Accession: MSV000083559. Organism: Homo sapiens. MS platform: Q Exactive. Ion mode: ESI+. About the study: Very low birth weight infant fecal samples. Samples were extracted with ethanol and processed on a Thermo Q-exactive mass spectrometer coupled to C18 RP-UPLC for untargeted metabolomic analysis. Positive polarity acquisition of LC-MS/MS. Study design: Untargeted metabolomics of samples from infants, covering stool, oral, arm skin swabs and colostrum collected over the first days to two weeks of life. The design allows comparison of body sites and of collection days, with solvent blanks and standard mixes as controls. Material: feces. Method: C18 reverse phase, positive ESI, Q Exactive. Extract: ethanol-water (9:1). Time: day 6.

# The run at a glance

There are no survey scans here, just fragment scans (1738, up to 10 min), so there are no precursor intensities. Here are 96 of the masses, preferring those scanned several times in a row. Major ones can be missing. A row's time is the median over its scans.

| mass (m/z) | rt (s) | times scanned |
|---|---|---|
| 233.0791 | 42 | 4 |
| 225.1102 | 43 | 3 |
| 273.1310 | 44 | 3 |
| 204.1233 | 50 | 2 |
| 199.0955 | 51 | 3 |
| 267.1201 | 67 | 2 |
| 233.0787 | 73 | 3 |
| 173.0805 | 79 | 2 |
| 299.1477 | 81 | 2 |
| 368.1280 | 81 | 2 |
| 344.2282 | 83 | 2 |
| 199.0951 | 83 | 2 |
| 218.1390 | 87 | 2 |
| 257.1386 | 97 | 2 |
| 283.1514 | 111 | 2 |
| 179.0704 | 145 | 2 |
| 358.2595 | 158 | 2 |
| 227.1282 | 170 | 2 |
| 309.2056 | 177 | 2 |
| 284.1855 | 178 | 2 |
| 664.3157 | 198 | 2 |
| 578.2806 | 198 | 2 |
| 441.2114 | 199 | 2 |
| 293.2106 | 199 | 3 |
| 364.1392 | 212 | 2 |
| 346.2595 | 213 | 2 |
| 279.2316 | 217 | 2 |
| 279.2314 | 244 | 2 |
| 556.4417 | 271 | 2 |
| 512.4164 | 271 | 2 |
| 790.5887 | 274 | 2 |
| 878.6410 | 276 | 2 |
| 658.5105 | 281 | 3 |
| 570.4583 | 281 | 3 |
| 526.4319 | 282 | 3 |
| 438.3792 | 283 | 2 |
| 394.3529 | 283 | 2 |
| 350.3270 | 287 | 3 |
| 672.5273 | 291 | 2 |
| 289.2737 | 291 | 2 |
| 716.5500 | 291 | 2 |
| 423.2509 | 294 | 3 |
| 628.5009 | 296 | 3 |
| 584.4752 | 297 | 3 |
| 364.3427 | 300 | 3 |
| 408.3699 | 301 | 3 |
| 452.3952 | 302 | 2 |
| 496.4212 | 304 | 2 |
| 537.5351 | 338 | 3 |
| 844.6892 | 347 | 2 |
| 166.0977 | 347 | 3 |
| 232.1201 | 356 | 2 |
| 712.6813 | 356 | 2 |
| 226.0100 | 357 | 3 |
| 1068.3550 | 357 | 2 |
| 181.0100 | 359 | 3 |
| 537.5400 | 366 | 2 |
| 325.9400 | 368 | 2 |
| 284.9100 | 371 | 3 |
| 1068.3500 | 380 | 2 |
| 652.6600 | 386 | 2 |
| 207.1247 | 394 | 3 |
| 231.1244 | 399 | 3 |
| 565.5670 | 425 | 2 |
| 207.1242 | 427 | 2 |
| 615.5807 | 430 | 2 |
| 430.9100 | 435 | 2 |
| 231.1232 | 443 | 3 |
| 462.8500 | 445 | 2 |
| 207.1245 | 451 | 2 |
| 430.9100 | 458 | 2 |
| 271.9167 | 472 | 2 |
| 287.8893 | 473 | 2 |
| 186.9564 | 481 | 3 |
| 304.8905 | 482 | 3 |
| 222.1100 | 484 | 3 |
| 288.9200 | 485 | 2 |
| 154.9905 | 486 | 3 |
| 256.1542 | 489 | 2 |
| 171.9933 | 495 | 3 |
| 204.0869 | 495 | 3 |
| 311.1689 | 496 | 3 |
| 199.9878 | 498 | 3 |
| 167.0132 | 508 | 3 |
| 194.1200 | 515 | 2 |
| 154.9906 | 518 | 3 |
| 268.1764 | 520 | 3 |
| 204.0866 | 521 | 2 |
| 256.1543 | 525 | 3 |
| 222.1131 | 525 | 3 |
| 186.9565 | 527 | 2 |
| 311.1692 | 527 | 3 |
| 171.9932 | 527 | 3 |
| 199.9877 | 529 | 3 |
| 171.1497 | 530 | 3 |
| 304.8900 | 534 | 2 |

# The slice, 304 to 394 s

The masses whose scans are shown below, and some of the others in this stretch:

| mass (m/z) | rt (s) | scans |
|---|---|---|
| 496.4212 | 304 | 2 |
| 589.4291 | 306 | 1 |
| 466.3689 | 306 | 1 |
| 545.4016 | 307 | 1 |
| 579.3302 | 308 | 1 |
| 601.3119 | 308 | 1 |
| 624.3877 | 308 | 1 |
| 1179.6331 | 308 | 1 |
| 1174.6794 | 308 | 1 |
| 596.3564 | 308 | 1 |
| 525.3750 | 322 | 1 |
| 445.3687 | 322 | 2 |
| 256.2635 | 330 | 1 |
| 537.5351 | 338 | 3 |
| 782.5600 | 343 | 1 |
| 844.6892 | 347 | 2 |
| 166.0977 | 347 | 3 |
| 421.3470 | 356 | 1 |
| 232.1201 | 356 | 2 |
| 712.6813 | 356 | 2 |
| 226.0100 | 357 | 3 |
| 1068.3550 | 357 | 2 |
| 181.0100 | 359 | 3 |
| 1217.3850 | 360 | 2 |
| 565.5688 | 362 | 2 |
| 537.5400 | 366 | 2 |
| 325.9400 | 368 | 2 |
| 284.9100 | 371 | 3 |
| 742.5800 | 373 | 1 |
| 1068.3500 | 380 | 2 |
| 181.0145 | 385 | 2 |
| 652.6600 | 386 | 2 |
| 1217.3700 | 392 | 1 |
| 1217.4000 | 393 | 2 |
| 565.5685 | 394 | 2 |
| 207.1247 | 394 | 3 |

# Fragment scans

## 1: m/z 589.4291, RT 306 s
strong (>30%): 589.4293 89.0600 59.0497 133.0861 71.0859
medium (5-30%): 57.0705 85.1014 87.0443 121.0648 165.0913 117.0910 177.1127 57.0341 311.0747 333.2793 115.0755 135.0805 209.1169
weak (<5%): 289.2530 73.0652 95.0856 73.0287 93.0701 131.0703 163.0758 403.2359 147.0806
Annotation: Tentative composition C30H62NaO9+. Another ion of the same compound would help confirm this.
Peak formulas, by exact mass: 57.0341: C3H5O+; 57.0705: C4H9+; 59.0497: C3H7O+; 71.0859: C5H11+; 73.0287: C3H5O2+; 73.0652: C4H9O+; 85.1014: C6H13+; 87.0443: C4H7O2+; 89.0600: C4H9O2+; 93.0701: C7H9+; 95.0856: C7H11+; 115.0755: C6H11O2+; 117.0910: C6H13O2+; 121.0648: C8H9O+; 131.0703: C6H11O3+; 133.0861: C6H13O3+; 135.0805: C9H11O+; 147.0806: C10H11O+; 163.0758: C10H11O2+; 165.0913: C10H13O2+; 177.1127: C8H17O4+; 209.1169: C12H17O3+; 289.2530: C20H33O+; 589.4293: C30H62NaO9+ precursor

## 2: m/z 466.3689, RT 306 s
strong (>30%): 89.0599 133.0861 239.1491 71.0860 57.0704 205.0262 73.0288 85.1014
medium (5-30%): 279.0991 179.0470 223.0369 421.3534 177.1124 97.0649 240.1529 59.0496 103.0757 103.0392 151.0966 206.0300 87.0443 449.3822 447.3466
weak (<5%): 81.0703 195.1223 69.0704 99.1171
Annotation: Low-mass fragments fit 133.0861 C6H13O3+, 103.0757 C5H11O2+, 103.0392 C4H7O3+, 97.0649 C6H9O+, 89.0599 C4H9O2+, 87.0443 C4H7O2+, 85.1014 C6H13+, 73.0288 C3H5O2+, 71.0860 C5H11+, 59.0496 C3H7O+, 57.0704 C4H9+.

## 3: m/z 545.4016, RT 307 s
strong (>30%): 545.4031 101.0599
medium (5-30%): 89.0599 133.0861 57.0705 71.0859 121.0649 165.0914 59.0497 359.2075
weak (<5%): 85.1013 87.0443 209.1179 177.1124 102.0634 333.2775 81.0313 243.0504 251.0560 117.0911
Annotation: [M+Na]+ of C28H58O8; a weak lead is CCCCCCCCCCCCCCOCCOCCOCCOCCOCCOCCOCCO or something close to it. Likely class: Organooxygen compounds. Another ion of the same compound would help confirm this.
Peak formulas, by exact mass: 57.0705: C4H9+; 59.0497: C3H7O+; 71.0859: C5H11+; 81.0313: C3H6NaO+; 85.1013: C6H13+; 87.0443: C4H7O2+; 101.0599: C5H9O2+; 117.0911: C6H13O2+; 121.0649: C8H9O+; 165.0914: C10H13O2+; 209.1179: C12H17O3+; 545.4031: C28H58NaO8+ precursor

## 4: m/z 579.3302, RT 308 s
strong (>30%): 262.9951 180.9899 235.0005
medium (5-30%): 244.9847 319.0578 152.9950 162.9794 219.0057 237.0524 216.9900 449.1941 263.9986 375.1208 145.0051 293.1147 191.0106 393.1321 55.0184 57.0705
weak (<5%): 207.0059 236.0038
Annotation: Tentative composition C28H52O10P+.
Peak formulas, by exact mass: 55.0184: C3H3O+; 57.0705: C4H9+; 145.0051: C5H6O3P+; 152.9950: C3H6O5P+; 162.9794: C4H4O5P+; 180.9899: C4H6O6P+; 191.0106: C6H8O5P+; 207.0059: C6H8O6P+; 216.9900: C7H6O6P+; 219.0057: C7H8O6P+; 235.0005: C7H8O7P+; 237.0524: C8H14O6P+; 244.9847: C8H6O7P+; 262.9951: C8H8O8P+; 293.1147: C12H22O6P+; 393.1321: C16H26O9P+; 449.1941: C20H34O9P+

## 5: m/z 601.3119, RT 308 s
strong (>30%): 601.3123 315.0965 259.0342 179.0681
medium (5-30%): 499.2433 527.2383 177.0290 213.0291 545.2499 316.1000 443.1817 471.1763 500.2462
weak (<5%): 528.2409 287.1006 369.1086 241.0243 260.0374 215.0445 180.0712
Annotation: Likely formula C28H51O10P ([M+Na]+, ion C28H51NaO10P+).
Peak formulas, by exact mass: 177.0290: C4H11NaO4P+; 179.0681: C8H12NaO3+; 213.0291: C7H11NaO4P+; 215.0445: C7H13NaO4P+; 241.0243: C8H11NaO5P+; 259.0342: C8H13NaO6P+; 315.0965: C12H21NaO6P+; 369.1086: C15H23NaO7P+; 443.1817: C19H33NaO8P+; 471.1763: C20H33NaO9P+; 499.2433: C23H41NaO8P+; 527.2383: C24H41NaO9P+; 545.2499: C24H43NaO10P+; 601.3123: C28H51NaO10P+ precursor

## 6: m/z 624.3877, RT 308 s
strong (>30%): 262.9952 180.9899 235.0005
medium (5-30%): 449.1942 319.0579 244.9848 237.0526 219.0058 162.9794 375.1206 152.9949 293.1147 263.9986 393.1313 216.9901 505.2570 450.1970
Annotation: Tentative composition C30H59NO10P+.
Peak formulas, by exact mass: 152.9949: C3H6O5P+; 162.9794: C4H4O5P+; 180.9899: C4H6O6P+; 216.9901: C7H6O6P+; 219.0058: C7H8O6P+; 235.0005: C7H8O7P+; 237.0526: C8H14O6P+; 244.9848: C8H6O7P+; 262.9952: C8H8O8P+; 293.1147: C12H22O6P+; 319.0579: C12H16O8P+

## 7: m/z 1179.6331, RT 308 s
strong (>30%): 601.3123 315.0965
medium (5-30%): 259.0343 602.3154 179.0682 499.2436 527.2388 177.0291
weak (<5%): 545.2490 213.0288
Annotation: Comes out with scan 5, and together they fit one molecule, C28H51O10P, as [M+Na]+ there and [2M+Na]+ here. That would make the ion C56H102NaO20P2+.

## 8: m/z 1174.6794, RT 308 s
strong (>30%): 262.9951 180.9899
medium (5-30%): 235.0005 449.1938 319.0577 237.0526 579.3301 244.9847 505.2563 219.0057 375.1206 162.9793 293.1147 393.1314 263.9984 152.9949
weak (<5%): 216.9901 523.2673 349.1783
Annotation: Likely formula C28H51O10P ([2M+NH4]+, ion C56H106NO20P2+). Another ion of the same compound would help confirm this.
Peak formulas, by exact mass: 152.9949: C3H6O5P+; 162.9793: C4H4O5P+; 180.9899: C4H6O6P+; 216.9901: C7H6O6P+; 219.0057: C7H8O6P+; 235.0005: C7H8O7P+; 237.0526: C8H14O6P+; 244.9847: C8H6O7P+; 262.9951: C8H8O8P+; 293.1147: C12H22O6P+; 319.0577: C12H16O8P+; 349.1783: C16H30O6P+; 375.1206: C16H24O8P+; 393.1314: C16H26O9P+; 449.1938: C20H34O9P+; 505.2563: C24H42O9P+

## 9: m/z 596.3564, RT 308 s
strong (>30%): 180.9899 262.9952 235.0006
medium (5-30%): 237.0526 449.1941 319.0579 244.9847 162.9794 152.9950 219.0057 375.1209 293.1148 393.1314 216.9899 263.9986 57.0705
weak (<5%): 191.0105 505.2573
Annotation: Appears at about the same time as scan 5, and the two masses fit one molecule, C28H51O10P, as [M+Na]+ there and [M+NH4]+ here. The ion is then C28H55NO10P+.
Peak formulas, by exact mass: 57.0705: C4H9+; 152.9950: C3H6O5P+; 162.9794: C4H4O5P+; 180.9899: C4H6O6P+; 191.0105: C6H8O5P+; 216.9899: C7H6O6P+; 219.0057: C7H8O6P+; 235.0006: C7H8O7P+; 237.0526: C8H14O6P+; 244.9847: C8H6O7P+; 262.9952: C8H8O8P+; 293.1148: C12H22O6P+; 319.0579: C12H16O8P+

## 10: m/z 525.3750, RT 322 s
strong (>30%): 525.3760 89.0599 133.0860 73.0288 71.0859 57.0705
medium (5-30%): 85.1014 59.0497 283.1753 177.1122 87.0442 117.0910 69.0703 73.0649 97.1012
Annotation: Tentative composition C28H54NaO7+. Another ion of the same compound would help confirm this.
Peak formulas, by exact mass: 57.0705: C4H9+; 59.0497: C3H7O+; 69.0703: C5H9+; 71.0859: C5H11+; 73.0288: C3H5O2+; 73.0649: C4H9O+; 85.1014: C6H13+; 87.0442: C4H7O2+; 97.1012: C7H13+; 117.0910: C6H13O2+; 283.1753: C12H27O7+; 525.3760: C28H54NaO7+ precursor

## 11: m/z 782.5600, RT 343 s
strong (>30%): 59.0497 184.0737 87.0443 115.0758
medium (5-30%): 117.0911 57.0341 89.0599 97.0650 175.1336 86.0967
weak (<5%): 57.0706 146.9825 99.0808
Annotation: Low-mass fragments fit 115.0758 C6H11O2+, 97.0650 C6H9O+, 89.0599 C4H9O2+, 87.0443 C4H7O2+, 86.0967 C5H12N+, 59.0497 C3H7O+, 57.0341 C3H5O+.

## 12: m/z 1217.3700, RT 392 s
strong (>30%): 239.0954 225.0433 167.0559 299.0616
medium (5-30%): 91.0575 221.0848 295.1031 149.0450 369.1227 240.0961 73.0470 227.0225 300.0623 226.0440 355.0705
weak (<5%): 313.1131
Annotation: Reads as siloxane background ion.

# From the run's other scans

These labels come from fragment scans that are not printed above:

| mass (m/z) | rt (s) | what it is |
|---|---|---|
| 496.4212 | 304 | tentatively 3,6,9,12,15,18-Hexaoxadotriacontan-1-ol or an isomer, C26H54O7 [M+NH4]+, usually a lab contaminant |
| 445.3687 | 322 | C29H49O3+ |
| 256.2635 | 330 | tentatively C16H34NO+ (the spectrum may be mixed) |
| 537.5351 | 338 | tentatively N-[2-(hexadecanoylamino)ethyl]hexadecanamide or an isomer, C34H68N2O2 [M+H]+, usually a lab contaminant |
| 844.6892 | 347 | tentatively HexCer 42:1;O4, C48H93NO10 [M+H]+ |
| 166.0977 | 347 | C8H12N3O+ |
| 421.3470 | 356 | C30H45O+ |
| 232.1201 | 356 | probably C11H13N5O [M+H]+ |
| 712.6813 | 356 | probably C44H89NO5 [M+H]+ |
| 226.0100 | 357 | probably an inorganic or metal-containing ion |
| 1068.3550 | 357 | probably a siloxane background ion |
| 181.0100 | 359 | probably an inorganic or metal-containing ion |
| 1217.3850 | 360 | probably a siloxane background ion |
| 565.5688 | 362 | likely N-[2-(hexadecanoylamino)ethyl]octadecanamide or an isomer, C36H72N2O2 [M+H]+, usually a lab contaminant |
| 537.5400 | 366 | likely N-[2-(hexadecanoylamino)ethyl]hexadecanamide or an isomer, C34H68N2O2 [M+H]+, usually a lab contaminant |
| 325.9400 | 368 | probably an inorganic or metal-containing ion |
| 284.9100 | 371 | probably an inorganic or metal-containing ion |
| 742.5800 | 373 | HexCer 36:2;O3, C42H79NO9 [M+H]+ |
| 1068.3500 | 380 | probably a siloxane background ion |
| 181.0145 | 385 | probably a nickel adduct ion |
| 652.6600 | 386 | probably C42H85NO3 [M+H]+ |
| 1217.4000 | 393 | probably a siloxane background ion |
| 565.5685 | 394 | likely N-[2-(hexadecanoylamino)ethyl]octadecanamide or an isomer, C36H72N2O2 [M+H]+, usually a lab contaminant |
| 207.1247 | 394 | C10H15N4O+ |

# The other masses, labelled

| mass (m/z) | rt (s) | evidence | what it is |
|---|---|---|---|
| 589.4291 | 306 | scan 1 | tentatively C30H62NaO9+ |
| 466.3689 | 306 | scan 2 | unknown |
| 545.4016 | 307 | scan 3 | tentatively CCCCCCCCCCCCCCOCCOCCOCCOCCOCCOCCOCCO or an isomer, C28H58O8 [M+Na]+, usually a lab contaminant |
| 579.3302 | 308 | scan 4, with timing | probably [M+H]+ of the molecule that gives 601.3119 (C28H51O10P) |
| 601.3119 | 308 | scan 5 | probably C28H51O10P [M+Na]+ |
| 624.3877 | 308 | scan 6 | tentatively C30H59NO10P+ |
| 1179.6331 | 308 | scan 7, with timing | probably [2M+Na]+ of the molecule that gives 601.3119 (C28H51O10P) |
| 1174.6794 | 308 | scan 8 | probably C28H51O10P [2M+NH4]+ |
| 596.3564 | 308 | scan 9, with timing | probably [M+NH4]+ of the molecule that gives 601.3119 (C28H51O10P) |
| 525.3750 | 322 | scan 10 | tentatively C28H54NaO7+ |
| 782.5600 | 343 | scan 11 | unknown |
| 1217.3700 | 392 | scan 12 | probably a siloxane background ion |

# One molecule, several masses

- At 308 s, 4 masses probably come from one molecule, C28H51O10P: 601.3119 [M+Na]+, 579.3302 [M+H]+, 596.3564 [M+NH4]+ and 1179.6331 [2M+Na]+.